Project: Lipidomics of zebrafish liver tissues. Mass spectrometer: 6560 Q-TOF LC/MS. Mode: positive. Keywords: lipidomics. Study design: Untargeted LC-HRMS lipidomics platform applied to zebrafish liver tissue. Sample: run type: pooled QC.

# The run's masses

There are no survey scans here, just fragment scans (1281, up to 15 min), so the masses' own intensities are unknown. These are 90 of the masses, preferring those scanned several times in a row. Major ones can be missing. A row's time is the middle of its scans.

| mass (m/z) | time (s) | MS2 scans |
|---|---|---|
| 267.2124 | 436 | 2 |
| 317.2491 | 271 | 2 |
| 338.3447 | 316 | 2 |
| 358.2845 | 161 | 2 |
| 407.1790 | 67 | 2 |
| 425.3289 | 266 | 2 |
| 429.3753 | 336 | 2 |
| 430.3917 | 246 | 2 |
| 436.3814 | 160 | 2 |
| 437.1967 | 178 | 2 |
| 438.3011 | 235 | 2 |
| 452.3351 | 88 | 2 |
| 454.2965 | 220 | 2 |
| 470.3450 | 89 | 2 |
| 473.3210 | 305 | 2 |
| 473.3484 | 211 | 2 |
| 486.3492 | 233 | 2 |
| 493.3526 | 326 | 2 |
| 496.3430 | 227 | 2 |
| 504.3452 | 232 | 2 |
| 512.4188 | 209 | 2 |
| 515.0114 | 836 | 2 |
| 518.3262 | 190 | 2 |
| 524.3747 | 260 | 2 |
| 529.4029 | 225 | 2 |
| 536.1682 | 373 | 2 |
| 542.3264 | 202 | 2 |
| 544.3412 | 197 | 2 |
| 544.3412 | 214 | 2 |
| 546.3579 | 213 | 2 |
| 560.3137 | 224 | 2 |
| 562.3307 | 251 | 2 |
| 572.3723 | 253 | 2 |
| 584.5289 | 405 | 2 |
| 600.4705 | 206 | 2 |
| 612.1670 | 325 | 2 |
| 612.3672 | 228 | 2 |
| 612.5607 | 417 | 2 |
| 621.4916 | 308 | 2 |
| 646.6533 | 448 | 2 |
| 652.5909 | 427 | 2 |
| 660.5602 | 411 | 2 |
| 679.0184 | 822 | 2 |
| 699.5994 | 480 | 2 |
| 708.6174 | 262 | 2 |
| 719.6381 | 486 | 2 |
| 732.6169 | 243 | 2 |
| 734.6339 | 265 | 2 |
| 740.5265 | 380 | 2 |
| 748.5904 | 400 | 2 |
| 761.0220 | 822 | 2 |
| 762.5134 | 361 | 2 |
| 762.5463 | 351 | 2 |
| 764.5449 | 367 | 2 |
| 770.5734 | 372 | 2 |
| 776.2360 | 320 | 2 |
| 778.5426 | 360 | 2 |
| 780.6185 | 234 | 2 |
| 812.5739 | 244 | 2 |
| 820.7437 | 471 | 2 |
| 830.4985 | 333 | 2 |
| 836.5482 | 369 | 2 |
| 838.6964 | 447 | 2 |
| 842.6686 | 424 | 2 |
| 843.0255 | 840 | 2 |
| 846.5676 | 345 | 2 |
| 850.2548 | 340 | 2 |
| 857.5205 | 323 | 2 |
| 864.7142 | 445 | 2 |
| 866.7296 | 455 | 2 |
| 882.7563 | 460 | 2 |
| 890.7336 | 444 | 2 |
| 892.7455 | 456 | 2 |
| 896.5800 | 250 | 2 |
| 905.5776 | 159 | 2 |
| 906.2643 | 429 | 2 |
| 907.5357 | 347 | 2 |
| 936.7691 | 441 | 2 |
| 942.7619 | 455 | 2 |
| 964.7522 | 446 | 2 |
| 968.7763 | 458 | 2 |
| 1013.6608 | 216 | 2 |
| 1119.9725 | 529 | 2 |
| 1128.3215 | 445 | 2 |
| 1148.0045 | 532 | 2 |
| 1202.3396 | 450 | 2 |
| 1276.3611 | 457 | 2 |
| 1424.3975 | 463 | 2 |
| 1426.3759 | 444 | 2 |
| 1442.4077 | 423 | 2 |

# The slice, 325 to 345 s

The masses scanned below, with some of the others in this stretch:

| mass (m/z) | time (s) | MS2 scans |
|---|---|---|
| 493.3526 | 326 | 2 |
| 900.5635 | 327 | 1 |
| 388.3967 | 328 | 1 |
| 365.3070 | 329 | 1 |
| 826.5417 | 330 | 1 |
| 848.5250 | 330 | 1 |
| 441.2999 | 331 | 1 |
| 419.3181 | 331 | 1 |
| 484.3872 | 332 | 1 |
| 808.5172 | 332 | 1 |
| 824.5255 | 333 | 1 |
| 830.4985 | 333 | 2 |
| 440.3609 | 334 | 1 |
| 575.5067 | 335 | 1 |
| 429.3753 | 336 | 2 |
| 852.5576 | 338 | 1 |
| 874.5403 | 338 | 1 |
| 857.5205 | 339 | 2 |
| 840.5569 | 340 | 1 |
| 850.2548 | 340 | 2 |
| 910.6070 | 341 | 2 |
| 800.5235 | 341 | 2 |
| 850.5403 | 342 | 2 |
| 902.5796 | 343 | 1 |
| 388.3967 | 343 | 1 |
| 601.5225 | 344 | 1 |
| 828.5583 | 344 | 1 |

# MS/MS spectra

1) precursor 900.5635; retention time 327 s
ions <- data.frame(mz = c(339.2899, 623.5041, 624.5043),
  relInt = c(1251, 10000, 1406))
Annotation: Tentative composition C47H83NO13P+. This ion alone may not settle the call.
Annotated peaks:
  339.2899 = C24H37N+•
  624.5043 = C33H70NO9+

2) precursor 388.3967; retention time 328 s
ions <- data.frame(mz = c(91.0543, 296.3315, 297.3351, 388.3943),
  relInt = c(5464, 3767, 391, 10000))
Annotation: N-Benzyldimethylstearyl ammonium, CCCCCCCCCCCCCCCCCC[N+](C)(C)Cc1ccccc1 or a close isomer (C27H50N, [M]+).
Annotated peaks:
  91.0543 = C7H7+
  296.3315 = C20H42N+ (C7H8 lost)
  388.3943 = C27H50N+ (precursor)

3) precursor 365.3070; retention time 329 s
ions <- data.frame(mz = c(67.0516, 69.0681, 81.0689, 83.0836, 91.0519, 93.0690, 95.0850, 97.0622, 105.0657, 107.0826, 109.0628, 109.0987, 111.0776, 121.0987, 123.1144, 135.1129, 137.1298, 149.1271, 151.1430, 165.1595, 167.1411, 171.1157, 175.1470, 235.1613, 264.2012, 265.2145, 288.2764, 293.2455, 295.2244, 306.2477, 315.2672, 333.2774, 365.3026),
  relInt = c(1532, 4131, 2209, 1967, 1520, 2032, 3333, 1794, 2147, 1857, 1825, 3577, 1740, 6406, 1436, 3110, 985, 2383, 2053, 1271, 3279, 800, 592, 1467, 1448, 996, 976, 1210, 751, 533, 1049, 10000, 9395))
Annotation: Ion formula C23H41O3+; adduct and structure open. A better scan would help confirm this. Much of the strong signal is not assigned to this ion.

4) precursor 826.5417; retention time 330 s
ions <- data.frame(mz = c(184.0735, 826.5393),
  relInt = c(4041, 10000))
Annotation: Tentative composition C48H77NO8P+.
Annotated peaks:
  184.0735 = C5H15NO4P+
  826.5393 = C48H77NO8P+ (precursor)

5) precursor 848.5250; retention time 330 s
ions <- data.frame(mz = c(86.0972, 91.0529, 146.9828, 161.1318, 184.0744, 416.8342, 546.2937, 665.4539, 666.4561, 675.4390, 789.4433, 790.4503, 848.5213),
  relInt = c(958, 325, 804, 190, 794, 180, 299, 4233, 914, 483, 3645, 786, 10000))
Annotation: Likely the lipid PC 40:10 (C48H76NO8P, [M+Na]+).
Annotated peaks:
  86.0972 = C5H12N+
  161.1318 = C12H17+
  546.2937 = C28H46NNaO6P+
  789.4433 = C45H67NaO8P+ (C3H9N lost)
  790.4503 = C45H68NaO8P+•
  848.5213 = C48H76NNaO8P+ (precursor)

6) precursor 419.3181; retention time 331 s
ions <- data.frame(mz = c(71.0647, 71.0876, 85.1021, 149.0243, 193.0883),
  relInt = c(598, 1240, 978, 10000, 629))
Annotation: Ion formula C26H43O4+; adduct and structure open. A better scan would help confirm this.

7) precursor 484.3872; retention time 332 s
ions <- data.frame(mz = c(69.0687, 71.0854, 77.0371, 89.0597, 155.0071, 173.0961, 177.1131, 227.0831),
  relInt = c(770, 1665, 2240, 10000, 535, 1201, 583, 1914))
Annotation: C24H54NO8+; most likely C24H50O8 as [M+NH4]+. No structure assigned.
Annotated peaks:
  71.0854 = C5H11+
  89.0597 = C4H9O2+
  173.0961 = C12H13O+
Structure candidates for C24H50O8 [M+NH4]+, most likely first:
  CCCCCCCCCCOCCOCCOCCOCCOCCOCCOCCO 39%
  something else 61%

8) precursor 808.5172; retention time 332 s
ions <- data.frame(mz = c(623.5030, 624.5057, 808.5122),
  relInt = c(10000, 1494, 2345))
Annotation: Lipid: PS 38:6 (C44H74NO10P, [M+H]+). Only the total of carbons and double bonds is known.
Annotated peaks:
  623.5030 = C41H67O4+ (C3H8NO6P lost)
  808.5122 = C44H75NO10P+ (precursor)

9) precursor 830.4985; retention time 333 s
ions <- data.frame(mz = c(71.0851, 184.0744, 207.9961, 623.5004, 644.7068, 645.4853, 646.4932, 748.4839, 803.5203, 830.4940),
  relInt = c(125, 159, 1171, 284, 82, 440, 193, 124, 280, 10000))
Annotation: Elutes with scan 8, and together they fit one molecule, C44H74NO10P, as [M+H]+ there and [M+Na]+ here. That would make the ion C44H74NNaO10P+.

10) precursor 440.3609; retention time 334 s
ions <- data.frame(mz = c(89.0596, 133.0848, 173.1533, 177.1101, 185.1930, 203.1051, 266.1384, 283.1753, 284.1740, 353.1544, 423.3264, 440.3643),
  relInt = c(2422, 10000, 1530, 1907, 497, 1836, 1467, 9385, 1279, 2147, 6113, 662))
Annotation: C22H50NO7+; most likely C22H46O7 as [M+NH4]+. No structure assigned. Likely class: Organooxygen compounds. A better scan would help confirm this.
Annotated peaks:
  89.0596 = C4H9O2+
  133.0848 = C6H13O3+
  173.1533 = C10H21O2+
  283.1753 = C12H27O7+ (C10H23N lost)
Structure candidates for C22H46O7 [M+NH4]+, most likely first:
  CCCCCCCCCCOCCOCCOCCOCCOCCOCCO 44%
  something else 56%

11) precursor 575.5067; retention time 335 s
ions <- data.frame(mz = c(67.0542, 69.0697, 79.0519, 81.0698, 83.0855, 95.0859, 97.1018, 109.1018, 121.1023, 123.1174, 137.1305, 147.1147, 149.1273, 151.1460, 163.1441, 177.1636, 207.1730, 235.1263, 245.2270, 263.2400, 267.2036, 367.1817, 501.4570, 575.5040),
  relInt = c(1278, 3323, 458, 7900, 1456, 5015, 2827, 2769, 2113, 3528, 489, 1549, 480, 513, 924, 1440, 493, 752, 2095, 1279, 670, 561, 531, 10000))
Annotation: Tentative composition C37H67O4+.
Annotated peaks:
  67.0542 = C5H7+
  69.0697 = C5H9+
  81.0698 = C6H9+
  83.0855 = C6H11+
  95.0859 = C7H11+
  97.1018 = C7H13+
  109.1018 = C8H13+
  123.1174 = C9H15+
  177.1636 = C13H21+
  207.1730 = C14H23O+
  575.5040 = C37H67O4+ (precursor)

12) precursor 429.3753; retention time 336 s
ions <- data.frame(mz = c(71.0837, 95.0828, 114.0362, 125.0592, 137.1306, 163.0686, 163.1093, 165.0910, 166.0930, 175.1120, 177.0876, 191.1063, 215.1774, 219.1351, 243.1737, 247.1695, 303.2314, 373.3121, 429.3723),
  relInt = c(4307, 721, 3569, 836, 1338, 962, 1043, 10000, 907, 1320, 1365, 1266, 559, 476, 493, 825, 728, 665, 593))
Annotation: Ion formula C29H49O2+; adduct and structure open.
Annotated peaks:
  125.0592 = C7H9O2+
  165.0910 = C10H13O2+
  175.1120 = C12H15O+
  191.1063 = C12H15O2+
  243.1737 = C17H23O+ (C12H26O lost)
  247.1695 = C16H23O2+ (C13H26 lost)
  303.2314 = C20H31O2+ (C9H18 lost)
  429.3723 = C29H49O2+ (precursor)

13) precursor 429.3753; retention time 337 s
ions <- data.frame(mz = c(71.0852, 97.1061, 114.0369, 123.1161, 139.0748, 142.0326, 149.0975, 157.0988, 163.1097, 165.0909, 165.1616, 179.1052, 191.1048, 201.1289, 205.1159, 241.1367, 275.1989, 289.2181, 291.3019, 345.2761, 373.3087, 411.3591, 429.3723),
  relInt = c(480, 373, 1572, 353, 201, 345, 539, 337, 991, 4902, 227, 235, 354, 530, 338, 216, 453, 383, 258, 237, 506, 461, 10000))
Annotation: Ion formula C29H49O2+; adduct and structure open.
Annotated peaks:
  71.0852 = C5H11+
  123.1161 = C9H15+
  139.0748 = C8H11O2+
  165.0909 = C10H13O2+
  275.1989 = C18H27O2+ (C11H22 lost)
  373.3087 = C25H41O2+ (C4H8 lost)
  429.3723 = C29H49O2+ (precursor)

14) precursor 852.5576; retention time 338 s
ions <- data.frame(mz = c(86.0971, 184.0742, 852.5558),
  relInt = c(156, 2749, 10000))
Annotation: Tentative composition C50H79NO8P+. A better scan would help confirm this.

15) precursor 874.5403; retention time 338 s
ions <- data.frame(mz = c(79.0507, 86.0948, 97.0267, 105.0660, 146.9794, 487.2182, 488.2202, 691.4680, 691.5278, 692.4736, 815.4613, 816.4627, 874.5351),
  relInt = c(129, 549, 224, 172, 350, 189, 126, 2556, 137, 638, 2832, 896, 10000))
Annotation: [M+Na]+ of PC 42:11, C50H78NO8P.
Annotated peaks:
  97.0267 = C3H6NaO2+
  488.2202 = C26H35NO6P+
  815.4613 = C47H69NaO8P+ (C3H9N lost)
  874.5351 = C50H78NNaO8P+ (precursor)

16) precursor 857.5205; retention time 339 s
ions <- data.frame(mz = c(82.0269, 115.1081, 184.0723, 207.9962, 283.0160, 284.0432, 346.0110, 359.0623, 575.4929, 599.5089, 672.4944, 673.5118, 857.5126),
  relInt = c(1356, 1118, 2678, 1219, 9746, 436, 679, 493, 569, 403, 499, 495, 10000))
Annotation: Tentative composition C43H79NaO13P+. A better scan would help confirm this.

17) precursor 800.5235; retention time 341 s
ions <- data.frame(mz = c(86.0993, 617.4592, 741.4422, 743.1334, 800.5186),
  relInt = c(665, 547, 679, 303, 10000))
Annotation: C44H76NNaO8P+; most likely C44H76NO8P as [M+Na]+. No structure assigned.

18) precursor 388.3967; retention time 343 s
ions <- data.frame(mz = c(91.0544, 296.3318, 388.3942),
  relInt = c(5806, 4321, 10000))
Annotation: N-Benzyldimethylstearyl ammonium, CCCCCCCCCCCCCCCCCC[N+](C)(C)Cc1ccccc1 or a close isomer (C27H50N, [M]+).
Annotated peaks:
  91.0544 = C7H7+
  388.3942 = C27H50N+ (precursor)

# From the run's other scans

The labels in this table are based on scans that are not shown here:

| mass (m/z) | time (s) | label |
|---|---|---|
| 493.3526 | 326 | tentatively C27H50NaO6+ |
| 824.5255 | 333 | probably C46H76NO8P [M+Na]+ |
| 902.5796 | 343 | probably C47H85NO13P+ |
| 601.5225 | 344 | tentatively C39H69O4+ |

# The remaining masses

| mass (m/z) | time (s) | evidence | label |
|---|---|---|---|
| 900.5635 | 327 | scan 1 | tentatively C47H83NO13P+ |
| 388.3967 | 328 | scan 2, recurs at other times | N-Benzyldimethylstearyl ammonium or an isomer, C27H50N [M]+, usually a lab contaminant (perhaps background, or a peak's tail) |
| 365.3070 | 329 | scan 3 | probably C23H41O3+ (the spectrum may be mixed) |
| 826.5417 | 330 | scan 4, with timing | probably [M+H]+ of the molecule that gives 848.5250 (likely PC 40:10) |
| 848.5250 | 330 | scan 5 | likely PC 40:10, C48H76NO8P [M+Na]+ |
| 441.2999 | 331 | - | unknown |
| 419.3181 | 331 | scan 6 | probably C26H43O4+ |
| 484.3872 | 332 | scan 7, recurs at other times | probably C24H50O8 [M+NH4]+ (perhaps background, or a peak's tail) |
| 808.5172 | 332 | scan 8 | PS 38:6, C44H74NO10P [M+H]+ |
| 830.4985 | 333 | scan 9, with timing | probably [M+Na]+ of the molecule that gives 808.5172 (PS 38:6) |
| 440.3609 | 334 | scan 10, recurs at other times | probably C22H46O7 [M+NH4]+ (perhaps background, or a peak's tail) |
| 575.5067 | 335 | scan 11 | tentatively C37H67O4+ |
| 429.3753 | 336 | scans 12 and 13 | C29H49O2+ |
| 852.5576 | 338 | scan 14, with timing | probably [M+H]+ of the molecule that gives 874.5403 (PC 42:11) |
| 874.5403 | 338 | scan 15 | PC 42:11, C50H78NO8P [M+Na]+ |
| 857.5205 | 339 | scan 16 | tentatively C43H79NaO13P+ |
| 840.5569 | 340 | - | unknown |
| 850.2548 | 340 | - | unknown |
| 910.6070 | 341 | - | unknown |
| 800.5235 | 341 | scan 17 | probably C44H76NO8P [M+Na]+ |
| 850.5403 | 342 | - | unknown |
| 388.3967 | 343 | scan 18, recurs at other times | N-Benzyldimethylstearyl ammonium or an isomer, C27H50N [M]+, usually a lab contaminant (perhaps background, or a peak's tail) |
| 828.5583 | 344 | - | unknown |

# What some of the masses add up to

- At 330 s, 2 masses probably come from one molecule, likely PC 40:10 (C48H76NO8P): 848.5250 [M+Na]+ and 826.5417 [M+H]+.
- At 332 s, 2 masses probably come from one molecule, PS 38:6 (C44H74NO10P): 808.5172 [M+H]+ and 830.4985 [M+Na]+.
- At 338 s, 2 masses probably come from one molecule, PC 42:11 (C50H78NO8P): 874.5403 [M+Na]+ and 852.5576 [M+H]+.